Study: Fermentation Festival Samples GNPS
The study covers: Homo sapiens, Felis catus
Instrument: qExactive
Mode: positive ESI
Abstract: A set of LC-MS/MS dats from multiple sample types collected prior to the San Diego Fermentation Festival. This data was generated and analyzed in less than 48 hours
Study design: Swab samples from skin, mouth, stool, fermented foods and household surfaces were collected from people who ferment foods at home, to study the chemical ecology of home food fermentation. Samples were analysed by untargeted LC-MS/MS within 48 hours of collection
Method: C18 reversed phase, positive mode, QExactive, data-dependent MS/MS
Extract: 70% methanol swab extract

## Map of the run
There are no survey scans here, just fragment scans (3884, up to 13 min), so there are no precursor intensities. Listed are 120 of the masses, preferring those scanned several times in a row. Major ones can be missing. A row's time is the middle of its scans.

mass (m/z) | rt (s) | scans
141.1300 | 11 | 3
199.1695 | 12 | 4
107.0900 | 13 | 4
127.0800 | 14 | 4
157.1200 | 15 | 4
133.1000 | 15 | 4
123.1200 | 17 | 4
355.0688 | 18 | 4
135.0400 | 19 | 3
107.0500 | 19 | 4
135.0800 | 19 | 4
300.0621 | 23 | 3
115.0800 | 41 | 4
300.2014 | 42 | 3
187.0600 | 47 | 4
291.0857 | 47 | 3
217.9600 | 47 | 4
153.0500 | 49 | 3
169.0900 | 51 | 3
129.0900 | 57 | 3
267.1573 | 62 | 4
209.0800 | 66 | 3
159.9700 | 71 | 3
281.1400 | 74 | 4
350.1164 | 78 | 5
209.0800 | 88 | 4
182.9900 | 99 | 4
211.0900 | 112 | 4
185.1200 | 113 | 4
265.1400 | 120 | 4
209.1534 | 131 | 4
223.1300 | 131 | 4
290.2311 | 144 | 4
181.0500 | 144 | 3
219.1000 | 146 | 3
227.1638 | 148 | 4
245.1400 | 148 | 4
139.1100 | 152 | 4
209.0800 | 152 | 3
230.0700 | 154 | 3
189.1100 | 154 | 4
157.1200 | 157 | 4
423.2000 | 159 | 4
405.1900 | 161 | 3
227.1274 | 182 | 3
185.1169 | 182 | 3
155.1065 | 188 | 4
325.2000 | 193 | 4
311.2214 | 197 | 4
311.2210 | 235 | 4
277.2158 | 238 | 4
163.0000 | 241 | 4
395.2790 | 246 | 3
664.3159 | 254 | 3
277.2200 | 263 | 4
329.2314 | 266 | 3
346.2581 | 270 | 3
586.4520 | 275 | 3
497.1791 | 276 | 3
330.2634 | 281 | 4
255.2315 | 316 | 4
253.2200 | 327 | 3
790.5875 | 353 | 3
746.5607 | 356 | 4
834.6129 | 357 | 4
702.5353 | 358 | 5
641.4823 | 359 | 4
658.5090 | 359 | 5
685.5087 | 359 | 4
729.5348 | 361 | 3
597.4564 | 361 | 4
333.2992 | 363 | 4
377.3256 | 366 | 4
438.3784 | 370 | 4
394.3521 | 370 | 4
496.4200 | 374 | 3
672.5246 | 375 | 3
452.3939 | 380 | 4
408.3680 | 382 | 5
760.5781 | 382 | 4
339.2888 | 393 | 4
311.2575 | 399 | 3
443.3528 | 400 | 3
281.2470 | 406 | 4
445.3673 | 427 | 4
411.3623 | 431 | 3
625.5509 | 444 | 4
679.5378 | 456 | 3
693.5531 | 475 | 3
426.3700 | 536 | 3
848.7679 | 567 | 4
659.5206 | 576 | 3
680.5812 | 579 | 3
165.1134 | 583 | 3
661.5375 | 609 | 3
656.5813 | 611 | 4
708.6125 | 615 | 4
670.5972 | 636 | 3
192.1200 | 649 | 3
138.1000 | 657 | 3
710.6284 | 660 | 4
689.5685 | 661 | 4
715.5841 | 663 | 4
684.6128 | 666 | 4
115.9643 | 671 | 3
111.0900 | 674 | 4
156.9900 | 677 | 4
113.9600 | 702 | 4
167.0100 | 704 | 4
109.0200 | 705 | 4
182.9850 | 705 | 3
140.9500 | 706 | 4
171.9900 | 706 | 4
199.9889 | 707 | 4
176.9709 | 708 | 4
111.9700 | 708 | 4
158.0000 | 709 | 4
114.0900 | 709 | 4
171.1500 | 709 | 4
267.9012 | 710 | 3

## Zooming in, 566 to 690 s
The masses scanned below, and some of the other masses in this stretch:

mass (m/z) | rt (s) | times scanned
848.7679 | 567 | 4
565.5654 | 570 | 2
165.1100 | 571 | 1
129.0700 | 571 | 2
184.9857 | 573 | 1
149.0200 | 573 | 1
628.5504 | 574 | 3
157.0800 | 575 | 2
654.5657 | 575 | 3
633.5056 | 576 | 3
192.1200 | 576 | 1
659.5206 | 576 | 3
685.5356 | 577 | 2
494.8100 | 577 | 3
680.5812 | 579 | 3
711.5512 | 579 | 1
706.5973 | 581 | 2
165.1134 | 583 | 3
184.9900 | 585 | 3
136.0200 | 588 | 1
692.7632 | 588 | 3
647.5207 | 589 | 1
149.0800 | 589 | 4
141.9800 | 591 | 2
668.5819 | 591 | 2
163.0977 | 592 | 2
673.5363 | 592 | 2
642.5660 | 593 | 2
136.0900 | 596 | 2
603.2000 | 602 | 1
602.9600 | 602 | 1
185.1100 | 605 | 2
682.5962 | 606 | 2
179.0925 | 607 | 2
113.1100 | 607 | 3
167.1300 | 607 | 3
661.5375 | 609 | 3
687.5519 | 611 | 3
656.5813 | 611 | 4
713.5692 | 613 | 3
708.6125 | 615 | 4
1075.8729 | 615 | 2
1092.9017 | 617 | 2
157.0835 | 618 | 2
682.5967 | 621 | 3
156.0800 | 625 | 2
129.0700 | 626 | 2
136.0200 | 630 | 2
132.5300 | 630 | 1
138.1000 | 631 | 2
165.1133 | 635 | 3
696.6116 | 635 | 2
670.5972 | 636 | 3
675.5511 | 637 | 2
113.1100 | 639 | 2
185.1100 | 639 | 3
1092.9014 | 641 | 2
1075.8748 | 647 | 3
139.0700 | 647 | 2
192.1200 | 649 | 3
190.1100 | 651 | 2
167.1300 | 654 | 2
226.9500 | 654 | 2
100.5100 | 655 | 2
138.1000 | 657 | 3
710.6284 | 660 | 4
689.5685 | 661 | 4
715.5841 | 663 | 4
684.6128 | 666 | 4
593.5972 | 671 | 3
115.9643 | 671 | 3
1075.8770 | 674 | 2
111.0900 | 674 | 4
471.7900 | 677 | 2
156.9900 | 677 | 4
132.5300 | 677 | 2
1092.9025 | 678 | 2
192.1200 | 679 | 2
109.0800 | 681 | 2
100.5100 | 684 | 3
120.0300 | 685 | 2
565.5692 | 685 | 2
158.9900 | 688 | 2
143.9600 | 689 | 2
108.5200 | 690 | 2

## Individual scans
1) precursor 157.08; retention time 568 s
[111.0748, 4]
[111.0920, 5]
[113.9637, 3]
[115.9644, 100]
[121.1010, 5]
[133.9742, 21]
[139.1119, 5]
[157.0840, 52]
The ion is C6H10N3O2+. The selected precursor is its M+1 isotope peak.

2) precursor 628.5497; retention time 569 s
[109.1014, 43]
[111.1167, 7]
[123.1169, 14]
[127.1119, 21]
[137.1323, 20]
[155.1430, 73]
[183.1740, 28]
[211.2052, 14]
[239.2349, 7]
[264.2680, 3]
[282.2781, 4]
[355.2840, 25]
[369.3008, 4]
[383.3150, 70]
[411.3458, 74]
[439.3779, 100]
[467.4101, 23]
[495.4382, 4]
Lipid: TG 34:0 (C37H70O6, [M+NH4]+). Sum composition; the individual chains are not resolved.
Fragment ions:
- m/z 109.1014 C8H13+
- m/z 111.1167 C8H15+
- m/z 123.1169 C9H15+
- m/z 127.1119 C8H15O+
- m/z 137.1323 C10H17+
- m/z 155.1430 C10H19O+
- m/z 183.1740 C12H23O+
- m/z 211.2052 C14H27O+
- m/z 282.2781 C18H36NO+
- m/z 355.2840 C21H39O4+
- m/z 383.3150 C23H43O4+
- m/z 411.3458 C25H47O4+
- m/z 439.3779 C27H51O4+
- m/z 467.4101 C29H55O4+

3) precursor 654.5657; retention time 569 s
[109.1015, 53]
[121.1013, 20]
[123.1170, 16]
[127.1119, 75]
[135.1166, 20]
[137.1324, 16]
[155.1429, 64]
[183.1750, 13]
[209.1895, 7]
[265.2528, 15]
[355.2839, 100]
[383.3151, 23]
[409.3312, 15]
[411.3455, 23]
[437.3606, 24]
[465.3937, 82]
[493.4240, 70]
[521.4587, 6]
triacylglycerol; TG 36:1; C39H72O6; [M+NH4]+.
Fragment ions:
- m/z 109.1015 C8H13+
- m/z 121.1013 C9H13+
- m/z 123.1170 C9H15+
- m/z 127.1119 C8H15O+
- m/z 135.1166 C10H15+
- m/z 137.1324 C10H17+
- m/z 155.1429 C10H19O+
- m/z 183.1750 C12H23O+
- m/z 209.1895 C14H25O+
- m/z 265.2528 C18H33O+
- m/z 355.2839 C21H39O4+
- m/z 383.3151 C23H43O4+
- m/z 409.3312 C25H45O4+
- m/z 411.3455 C25H47O4+
- m/z 437.3606 C27H49O4+
- m/z 465.3937 C29H53O4+
- m/z 493.4240 C31H57O4+

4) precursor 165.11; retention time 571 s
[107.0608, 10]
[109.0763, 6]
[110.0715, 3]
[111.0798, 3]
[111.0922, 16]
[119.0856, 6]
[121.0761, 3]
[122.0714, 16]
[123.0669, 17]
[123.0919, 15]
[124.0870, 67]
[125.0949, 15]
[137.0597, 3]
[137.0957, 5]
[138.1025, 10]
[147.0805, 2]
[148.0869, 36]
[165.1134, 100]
Fragments with one fitting formula: 111.0922 C6H11N2+.

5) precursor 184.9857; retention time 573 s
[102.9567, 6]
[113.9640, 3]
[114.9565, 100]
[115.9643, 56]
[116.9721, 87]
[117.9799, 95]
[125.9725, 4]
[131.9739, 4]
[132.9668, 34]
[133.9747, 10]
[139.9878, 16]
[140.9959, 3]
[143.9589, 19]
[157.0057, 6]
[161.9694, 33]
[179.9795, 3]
Likely inorganic or metal-containing ion.

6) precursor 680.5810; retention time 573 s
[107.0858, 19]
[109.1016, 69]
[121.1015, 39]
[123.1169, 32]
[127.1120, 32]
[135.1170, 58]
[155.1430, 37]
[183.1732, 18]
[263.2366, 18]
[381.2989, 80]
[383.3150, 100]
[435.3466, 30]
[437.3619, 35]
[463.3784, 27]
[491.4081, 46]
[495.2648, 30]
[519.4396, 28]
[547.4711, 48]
triacylglycerol; TG 38:2; C41H74O6; [M+NH4]+. Sum composition; the individual chains are not resolved.
Fragment ions:
- m/z 107.0858 C8H11+
- m/z 109.1016 C8H13+
- m/z 121.1015 C9H13+
- m/z 123.1169 C9H15+
- m/z 127.1120 C8H15O+
- m/z 135.1170 C10H15+
- m/z 155.1430 C10H19O+
- m/z 263.2366 C18H31O+
- m/z 381.2989 C23H41O4+
- m/z 383.3150 C23H43O4+
- m/z 435.3466 C27H47O4+
- m/z 437.3619 C27H49O4+
- m/z 463.3784 C29H51O4+
- m/z 491.4081 C31H55O4+
- m/z 519.4396 C33H59O4+
- m/z 547.4711 C35H63O4+

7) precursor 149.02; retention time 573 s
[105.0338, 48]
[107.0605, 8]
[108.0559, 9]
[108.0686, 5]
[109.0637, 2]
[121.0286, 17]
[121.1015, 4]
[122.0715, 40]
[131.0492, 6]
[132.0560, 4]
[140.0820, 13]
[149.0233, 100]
No confident match or formula.

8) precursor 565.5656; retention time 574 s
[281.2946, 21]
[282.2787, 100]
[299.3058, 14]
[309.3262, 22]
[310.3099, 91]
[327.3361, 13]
Unknown.

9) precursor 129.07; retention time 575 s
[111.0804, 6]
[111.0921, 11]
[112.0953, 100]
No annotation.

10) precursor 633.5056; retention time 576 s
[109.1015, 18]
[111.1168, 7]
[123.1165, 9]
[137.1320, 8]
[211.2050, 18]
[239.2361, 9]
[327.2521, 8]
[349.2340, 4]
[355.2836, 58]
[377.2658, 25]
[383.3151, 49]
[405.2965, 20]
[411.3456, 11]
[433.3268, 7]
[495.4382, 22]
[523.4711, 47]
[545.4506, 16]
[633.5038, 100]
Elutes with scan 2, and the two masses fit one molecule, C37H70O6, as [M+NH4]+ there and [M+Na]+ here. From this scan alone: Fragments with one fitting formula: 137.1320 C10H17+, 123.1165 C9H15+, 111.1168 C8H15+, 109.1015 C8H13+.

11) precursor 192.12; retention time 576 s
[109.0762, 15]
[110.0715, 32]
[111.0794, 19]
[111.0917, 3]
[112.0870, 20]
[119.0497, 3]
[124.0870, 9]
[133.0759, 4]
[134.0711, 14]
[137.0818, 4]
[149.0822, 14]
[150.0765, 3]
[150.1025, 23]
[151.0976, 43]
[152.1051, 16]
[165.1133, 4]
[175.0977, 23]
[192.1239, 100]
Fragments with one fitting formula: 111.0917 C6H11N2+.

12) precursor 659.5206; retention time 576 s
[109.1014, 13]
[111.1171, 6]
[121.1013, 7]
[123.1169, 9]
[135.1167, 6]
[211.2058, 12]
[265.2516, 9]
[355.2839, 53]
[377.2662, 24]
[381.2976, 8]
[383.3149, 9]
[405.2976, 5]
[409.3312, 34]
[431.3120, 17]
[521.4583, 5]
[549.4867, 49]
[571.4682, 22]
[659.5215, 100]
Appears at about the same time as scan 3, and together they fit one molecule, C39H72O6, as [M+NH4]+ there and [M+Na]+ here. Going by this scan only: Fragments with one fitting formula: 135.1167 C10H15+, 123.1169 C9H15+, 121.1013 C9H13+, 111.1171 C8H15+, 109.1014 C8H13+.

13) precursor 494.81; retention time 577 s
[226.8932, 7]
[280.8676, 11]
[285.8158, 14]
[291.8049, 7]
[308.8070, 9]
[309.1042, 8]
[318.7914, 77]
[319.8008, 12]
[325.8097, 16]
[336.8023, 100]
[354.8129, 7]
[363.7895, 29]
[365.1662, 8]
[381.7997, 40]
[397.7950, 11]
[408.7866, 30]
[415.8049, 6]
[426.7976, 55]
Likely inorganic or metal-containing ion.

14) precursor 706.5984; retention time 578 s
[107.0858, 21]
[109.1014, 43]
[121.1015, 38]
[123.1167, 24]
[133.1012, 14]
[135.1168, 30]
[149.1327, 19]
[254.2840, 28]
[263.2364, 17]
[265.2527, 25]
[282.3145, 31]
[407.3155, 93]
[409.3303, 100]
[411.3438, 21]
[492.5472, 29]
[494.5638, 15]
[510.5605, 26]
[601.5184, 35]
Level 4: C43H80NO6+.
Fragment ions:
- m/z 107.0858 C8H11+
- m/z 109.1014 C8H13+
- m/z 121.1015 C9H13+
- m/z 123.1167 C9H15+
- m/z 133.1012 C10H13+
- m/z 135.1168 C10H15+
- m/z 149.1327 C11H17+
- m/z 254.2840 C17H36N+
- m/z 263.2364 C18H31O+
- m/z 265.2527 C18H33O+
- m/z 282.3145 C19H40N+
- m/z 407.3155 C25H43O4+
- m/z 409.3303 C25H45O4+
- m/z 494.5638 C34H72N+
- m/z 510.5605 C34H72NO+
- m/z 601.5184 C39H69O4+

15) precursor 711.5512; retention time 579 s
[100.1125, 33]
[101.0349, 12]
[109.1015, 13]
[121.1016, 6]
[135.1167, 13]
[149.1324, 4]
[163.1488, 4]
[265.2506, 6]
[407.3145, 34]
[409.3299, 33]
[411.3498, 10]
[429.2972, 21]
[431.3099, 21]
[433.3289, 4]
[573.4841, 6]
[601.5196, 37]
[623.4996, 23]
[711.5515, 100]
Fragments with one fitting formula: 163.1488 C12H19+, 149.1324 C11H17+, 135.1167 C10H15+, 121.1016 C9H13+, 109.1015 C8H13+, 100.1125 C6H14N+.

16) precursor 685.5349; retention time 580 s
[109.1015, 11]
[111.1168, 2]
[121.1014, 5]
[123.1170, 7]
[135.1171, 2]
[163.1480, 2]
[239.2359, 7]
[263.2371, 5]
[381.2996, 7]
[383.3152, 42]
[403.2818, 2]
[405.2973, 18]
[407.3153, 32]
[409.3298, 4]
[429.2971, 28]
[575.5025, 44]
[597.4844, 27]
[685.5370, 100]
Comes out with scan 6, and the two masses fit one molecule, C41H74O6, as [M+NH4]+ there and [M+Na]+ here. Going by this scan only: Fragments with one fitting formula: 123.1170 C9H15+, 121.1014 C9H13+, 109.1015 C8H13+.

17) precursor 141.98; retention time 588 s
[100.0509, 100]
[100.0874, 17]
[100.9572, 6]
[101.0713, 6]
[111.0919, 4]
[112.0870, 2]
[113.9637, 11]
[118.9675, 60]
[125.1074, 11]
No annotation.

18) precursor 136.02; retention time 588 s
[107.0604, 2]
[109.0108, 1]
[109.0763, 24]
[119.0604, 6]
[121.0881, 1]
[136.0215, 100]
No confident match or formula.

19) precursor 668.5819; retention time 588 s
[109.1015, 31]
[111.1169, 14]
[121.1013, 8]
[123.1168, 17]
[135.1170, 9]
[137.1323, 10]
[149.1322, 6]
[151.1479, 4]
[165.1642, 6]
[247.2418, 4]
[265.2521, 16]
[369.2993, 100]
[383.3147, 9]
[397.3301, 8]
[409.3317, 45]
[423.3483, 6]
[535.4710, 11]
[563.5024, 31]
[M+NH4]+ of TG 37:1, C40H74O6 (rule-based lipid annotation).
Fragment ions:
- m/z 109.1015 C8H13+
- m/z 111.1169 C8H15+
- m/z 121.1013 C9H13+
- m/z 123.1168 C9H15+
- m/z 135.1170 C10H15+
- m/z 137.1323 C10H17+
- m/z 149.1322 C11H17+
- m/z 165.1642 C12H21+
- m/z 265.2521 C18H33O+
- m/z 369.2993 C22H41O4+
- m/z 383.3147 C23H43O4+
- m/z 397.3301 C24H45O4+
- m/z 409.3317 C25H45O4+
- m/z 423.3483 C26H47O4+
- m/z 535.4710 C34H63O4+
- m/z 563.5024 C36H67O4+

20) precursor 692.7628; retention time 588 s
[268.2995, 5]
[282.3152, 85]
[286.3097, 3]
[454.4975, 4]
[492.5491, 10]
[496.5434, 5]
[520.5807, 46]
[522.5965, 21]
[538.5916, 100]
Likely inorganic or metal-containing ion.

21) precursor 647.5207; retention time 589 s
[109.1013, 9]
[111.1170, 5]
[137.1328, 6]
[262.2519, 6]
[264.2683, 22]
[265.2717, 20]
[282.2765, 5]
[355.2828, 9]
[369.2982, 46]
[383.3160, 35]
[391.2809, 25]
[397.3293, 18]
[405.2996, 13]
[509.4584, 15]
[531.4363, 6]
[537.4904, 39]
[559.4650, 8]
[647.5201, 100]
Fragments with one fitting formula: 137.1328 C10H17+, 111.1170 C8H15+, 109.1013 C8H13+.

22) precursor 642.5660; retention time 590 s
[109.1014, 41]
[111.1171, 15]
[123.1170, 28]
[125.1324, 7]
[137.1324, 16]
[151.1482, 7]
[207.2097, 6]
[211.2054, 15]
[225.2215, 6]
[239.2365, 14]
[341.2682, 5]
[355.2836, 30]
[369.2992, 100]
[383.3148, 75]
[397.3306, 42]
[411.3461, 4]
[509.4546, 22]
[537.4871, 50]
triacylglycerol; TG 35:0; C38H72O6; [M+NH4]+. Sum composition; the individual chains are not resolved.
Fragment ions:
- m/z 109.1014 C8H13+
- m/z 111.1171 C8H15+
- m/z 123.1170 C9H15+
- m/z 125.1324 C9H17+
- m/z 137.1324 C10H17+
- m/z 151.1482 C11H19+
- m/z 207.2097 C15H27+
- m/z 211.2054 C14H27O+
- m/z 225.2215 C15H29O+
- m/z 239.2365 C16H31O+
- m/z 341.2682 C20H37O4+
- m/z 355.2836 C21H39O4+
- m/z 369.2992 C22H41O4+
- m/z 383.3148 C23H43O4+
- m/z 397.3306 C24H45O4+
- m/z 411.3461 C25H47O4+
- m/z 509.4546 C32H61O4+
- m/z 537.4871 C34H65O4+

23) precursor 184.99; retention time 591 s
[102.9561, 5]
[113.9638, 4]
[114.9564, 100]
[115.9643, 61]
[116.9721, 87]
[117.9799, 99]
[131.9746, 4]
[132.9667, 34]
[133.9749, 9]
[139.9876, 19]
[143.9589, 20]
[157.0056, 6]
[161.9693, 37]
Likely inorganic or metal-containing ion.

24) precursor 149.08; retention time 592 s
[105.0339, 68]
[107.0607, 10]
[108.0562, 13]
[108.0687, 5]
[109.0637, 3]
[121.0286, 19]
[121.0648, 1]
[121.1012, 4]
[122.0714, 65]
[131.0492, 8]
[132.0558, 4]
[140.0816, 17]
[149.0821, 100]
Unassigned.

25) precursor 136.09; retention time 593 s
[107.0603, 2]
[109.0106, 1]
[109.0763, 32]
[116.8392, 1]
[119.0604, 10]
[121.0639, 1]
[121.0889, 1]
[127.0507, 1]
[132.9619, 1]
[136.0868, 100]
Unassigned.

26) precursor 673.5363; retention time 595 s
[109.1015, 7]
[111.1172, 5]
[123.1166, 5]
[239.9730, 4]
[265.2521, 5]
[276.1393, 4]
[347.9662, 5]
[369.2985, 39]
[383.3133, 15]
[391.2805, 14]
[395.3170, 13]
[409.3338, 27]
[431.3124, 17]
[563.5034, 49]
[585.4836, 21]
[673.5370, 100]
Appears at about the same time as scan 19, and together they fit one molecule, C40H74O6, as [M+NH4]+ there and [M+Na]+ here. From this scan alone: Fragments with one fitting formula: 123.1166 C9H15+, 111.1172 C8H15+, 109.1015 C8H13+.

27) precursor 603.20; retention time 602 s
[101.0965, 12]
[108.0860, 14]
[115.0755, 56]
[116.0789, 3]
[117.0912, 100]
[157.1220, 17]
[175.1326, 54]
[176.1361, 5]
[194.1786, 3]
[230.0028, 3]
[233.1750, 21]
Fragments with one fitting formula: 117.0912 C6H13O2+, 115.0755 C6H11O2+, 101.0965 C6H13O+.

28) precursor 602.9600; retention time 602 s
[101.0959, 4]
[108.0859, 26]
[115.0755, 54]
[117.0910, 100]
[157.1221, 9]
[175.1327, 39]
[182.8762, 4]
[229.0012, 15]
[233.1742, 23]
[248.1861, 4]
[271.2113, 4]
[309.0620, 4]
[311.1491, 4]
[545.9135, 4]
Fragments with one fitting formula: 117.0910 C6H13O2+, 115.0755 C6H11O2+.

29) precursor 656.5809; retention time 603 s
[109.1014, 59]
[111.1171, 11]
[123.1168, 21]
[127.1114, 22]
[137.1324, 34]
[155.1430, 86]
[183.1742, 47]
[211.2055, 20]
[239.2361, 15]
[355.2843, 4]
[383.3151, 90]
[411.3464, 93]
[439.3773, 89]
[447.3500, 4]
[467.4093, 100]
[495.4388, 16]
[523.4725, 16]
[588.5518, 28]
Level 3: TG 36:0 | C39H74O6 | [M+NH4]+.
Fragment ions:
- m/z 109.1014 C8H13+
- m/z 111.1171 C8H15+
- m/z 123.1168 C9H15+
- m/z 127.1114 C8H15O+
- m/z 137.1324 C10H17+
- m/z 155.1430 C10H19O+
- m/z 183.1742 C12H23O+
- m/z 211.2055 C14H27O+
- m/z 239.2361 C16H31O+
- m/z 355.2843 C21H39O4+
- m/z 383.3151 C23H43O4+
- m/z 411.3464 C25H47O4+
- m/z 439.3773 C27H51O4+
- m/z 467.4093 C29H55O4+
- m/z 495.4388 C31H59O4+
- m/z 523.4725 C33H63O4+

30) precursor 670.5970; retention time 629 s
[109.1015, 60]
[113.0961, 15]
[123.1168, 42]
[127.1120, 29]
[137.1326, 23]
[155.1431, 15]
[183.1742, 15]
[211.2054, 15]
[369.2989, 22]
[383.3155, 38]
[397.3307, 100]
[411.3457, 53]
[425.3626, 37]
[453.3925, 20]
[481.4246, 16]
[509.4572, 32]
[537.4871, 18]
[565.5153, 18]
triacylglycerol; TG 37:0; C40H76O6; [M+NH4]+. Only the total of carbons and double bonds is known.
Fragment ions:
- m/z 109.1015 C8H13+
- m/z 113.0961 C7H13O+
- m/z 123.1168 C9H15+
- m/z 127.1120 C8H15O+
- m/z 137.1326 C10H17+
- m/z 155.1431 C10H19O+
- m/z 183.1742 C12H23O+
- m/z 211.2054 C14H27O+
- m/z 369.2989 C22H41O4+
- m/z 383.3155 C23H43O4+
- m/z 397.3307 C24H45O4+
- m/z 411.3457 C25H47O4+
- m/z 425.3626 C26H49O4+
- m/z 453.3925 C28H53O4+
- m/z 481.4246 C30H57O4+
- m/z 509.4572 C32H61O4+
- m/z 537.4871 C34H65O4+

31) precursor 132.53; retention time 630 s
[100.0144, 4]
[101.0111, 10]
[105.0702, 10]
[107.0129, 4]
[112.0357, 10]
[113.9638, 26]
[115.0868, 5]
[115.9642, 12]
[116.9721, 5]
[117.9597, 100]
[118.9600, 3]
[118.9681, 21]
No annotation.

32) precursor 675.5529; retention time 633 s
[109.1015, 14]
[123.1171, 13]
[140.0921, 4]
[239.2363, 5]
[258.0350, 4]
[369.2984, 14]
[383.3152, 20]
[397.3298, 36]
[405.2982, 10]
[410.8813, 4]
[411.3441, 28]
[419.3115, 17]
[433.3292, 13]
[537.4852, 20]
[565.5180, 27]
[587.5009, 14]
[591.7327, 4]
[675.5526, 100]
Comes out with scan 30, and the two masses fit one molecule, C40H76O6, as [M+NH4]+ there and [M+Na]+ here. Without that clue: Fragments with one fitting formula: 123.1171 C9H15+, 109.1015 C8H13+.

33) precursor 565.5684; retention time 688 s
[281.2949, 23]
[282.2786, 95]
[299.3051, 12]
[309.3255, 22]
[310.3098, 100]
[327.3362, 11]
Unassigned.

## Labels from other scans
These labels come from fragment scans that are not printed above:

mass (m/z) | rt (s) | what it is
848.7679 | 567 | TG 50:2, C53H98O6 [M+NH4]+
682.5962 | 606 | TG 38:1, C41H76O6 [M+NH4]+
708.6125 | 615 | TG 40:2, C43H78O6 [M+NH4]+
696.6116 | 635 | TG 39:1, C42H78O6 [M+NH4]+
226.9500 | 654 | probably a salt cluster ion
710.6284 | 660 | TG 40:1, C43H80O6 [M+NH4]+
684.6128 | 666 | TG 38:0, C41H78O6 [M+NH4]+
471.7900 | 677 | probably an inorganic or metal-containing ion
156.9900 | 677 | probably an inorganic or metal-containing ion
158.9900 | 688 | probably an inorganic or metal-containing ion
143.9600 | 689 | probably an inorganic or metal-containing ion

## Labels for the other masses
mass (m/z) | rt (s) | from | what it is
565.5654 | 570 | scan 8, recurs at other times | unlabelled (perhaps background, or a peak's tail)
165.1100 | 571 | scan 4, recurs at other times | unlabelled (perhaps background, or a peak's tail)
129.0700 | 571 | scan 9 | unlabelled
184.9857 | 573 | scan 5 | probably an inorganic or metal-containing ion
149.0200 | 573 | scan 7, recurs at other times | unlabelled (perhaps background, or a peak's tail)
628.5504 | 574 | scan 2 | TG 34:0, C37H70O6 [M+NH4]+
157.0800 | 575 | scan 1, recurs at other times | perhaps an isotope peak of C6H10N3O2+ (perhaps background, or a peak's tail)
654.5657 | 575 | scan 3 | TG 36:1, C39H72O6 [M+NH4]+
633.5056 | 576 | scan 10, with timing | probably [M+Na]+ of the molecule that gives 628.5504 (TG 34:0)
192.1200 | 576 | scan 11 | unlabelled
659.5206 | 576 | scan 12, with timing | probably [M+Na]+ of the molecule that gives 654.5657 (TG 36:1)
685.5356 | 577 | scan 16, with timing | probably [M+Na]+ of the molecule that gives 680.5812 (TG 38:2)
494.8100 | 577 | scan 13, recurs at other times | probably an inorganic or metal-containing ion (perhaps background, or a peak's tail)
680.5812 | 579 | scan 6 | TG 38:2, C41H74O6 [M+NH4]+
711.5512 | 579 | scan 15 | unlabelled
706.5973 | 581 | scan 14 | C43H80NO6+
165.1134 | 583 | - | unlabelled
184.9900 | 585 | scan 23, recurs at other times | probably an inorganic or metal-containing ion (perhaps background, or a peak's tail)
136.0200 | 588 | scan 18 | unlabelled
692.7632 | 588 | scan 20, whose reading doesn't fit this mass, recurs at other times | unlabelled (perhaps background, or a peak's tail)
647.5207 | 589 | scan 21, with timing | probably [M+Na]+ of the molecule that gives 642.5660 (TG 35:0)
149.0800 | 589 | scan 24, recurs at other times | unlabelled (perhaps background, or a peak's tail)
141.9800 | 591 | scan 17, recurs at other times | unlabelled (perhaps background, or a peak's tail)
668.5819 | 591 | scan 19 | TG 37:1, C40H74O6 [M+NH4]+
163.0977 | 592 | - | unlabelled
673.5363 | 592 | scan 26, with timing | probably [M+Na]+ of the molecule that gives 668.5819 (TG 37:1)
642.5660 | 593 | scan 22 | TG 35:0, C38H72O6 [M+NH4]+
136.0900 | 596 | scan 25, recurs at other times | unlabelled (perhaps background, or a peak's tail)
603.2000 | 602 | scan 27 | unlabelled
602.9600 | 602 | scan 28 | unlabelled
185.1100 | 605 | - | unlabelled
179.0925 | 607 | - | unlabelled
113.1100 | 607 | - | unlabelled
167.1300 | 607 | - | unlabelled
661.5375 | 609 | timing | probably [M+Na]+ of the molecule that gives 656.5813 (TG 36:0)
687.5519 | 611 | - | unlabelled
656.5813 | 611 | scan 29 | TG 36:0, C39H74O6 [M+NH4]+
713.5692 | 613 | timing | probably [M+Na]+ of the molecule that gives 708.6125 (TG 40:2)
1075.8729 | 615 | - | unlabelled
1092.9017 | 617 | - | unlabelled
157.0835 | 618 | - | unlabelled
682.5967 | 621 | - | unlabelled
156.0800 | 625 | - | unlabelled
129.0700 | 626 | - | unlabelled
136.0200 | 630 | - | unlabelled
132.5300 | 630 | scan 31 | unlabelled
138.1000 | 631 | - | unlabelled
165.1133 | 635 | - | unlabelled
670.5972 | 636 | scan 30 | TG 37:0, C40H76O6 [M+NH4]+
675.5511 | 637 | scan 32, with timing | probably [M+Na]+ of the molecule that gives 670.5972 (TG 37:0)
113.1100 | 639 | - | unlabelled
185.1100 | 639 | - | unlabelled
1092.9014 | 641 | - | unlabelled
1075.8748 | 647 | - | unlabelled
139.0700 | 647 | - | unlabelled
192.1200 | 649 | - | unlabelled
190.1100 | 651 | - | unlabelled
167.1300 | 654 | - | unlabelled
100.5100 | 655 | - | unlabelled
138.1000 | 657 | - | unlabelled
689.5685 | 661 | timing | probably [M+Na]+ of the molecule that gives 684.6128 (TG 38:0)
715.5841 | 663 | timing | probably [M+Na]+ of the molecule that gives 710.6284 (TG 40:1)
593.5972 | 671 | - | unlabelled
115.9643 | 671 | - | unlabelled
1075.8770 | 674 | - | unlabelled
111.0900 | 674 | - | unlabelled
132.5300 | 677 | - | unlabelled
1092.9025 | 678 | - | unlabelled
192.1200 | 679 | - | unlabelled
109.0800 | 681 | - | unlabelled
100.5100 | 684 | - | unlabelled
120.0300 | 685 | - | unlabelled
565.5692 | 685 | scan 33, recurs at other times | unlabelled (perhaps background, or a peak's tail)
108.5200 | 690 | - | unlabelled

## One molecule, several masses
- At 574 s, 2 masses probably come from one molecule, TG 34:0 (C37H70O6): 628.5504 [M+NH4]+ and 633.5056 [M+Na]+.
- At 575 s, 2 masses probably come from one molecule, TG 36:1 (C39H72O6): 654.5657 [M+NH4]+ and 659.5206 [M+Na]+.
- At 579 s, 2 masses probably come from one molecule, TG 38:2 (C41H74O6): 680.5812 [M+NH4]+ and 685.5356 [M+Na]+.
- At 591 s, 2 masses probably come from one molecule, TG 37:1 (C40H74O6): 668.5819 [M+NH4]+ and 673.5363 [M+Na]+.
- At 593 s, 2 masses probably come from one molecule, TG 35:0 (C38H72O6): 642.5660 [M+NH4]+ and 647.5207 [M+Na]+.
- At 611 s, 2 masses probably come from one molecule, TG 36:0 (C39H74O6): 656.5813 [M+NH4]+ and 661.5375 [M+Na]+.
- At 615 s, 2 masses probably come from one molecule, TG 40:2 (C43H78O6): 708.6125 [M+NH4]+ and 713.5692 [M+Na]+.
- At 636 s, 2 masses probably come from one molecule, TG 37:0 (C40H76O6): 670.5972 [M+NH4]+ and 675.5511 [M+Na]+.
- At 660 s, 2 masses probably come from one molecule, TG 40:1 (C43H80O6): 710.6284 [M+NH4]+ and 715.5841 [M+Na]+.
- At 666 s, 2 masses probably come from one molecule, TG 38:0 (C41H78O6): 684.6128 [M+NH4]+ and 689.5685 [M+Na]+.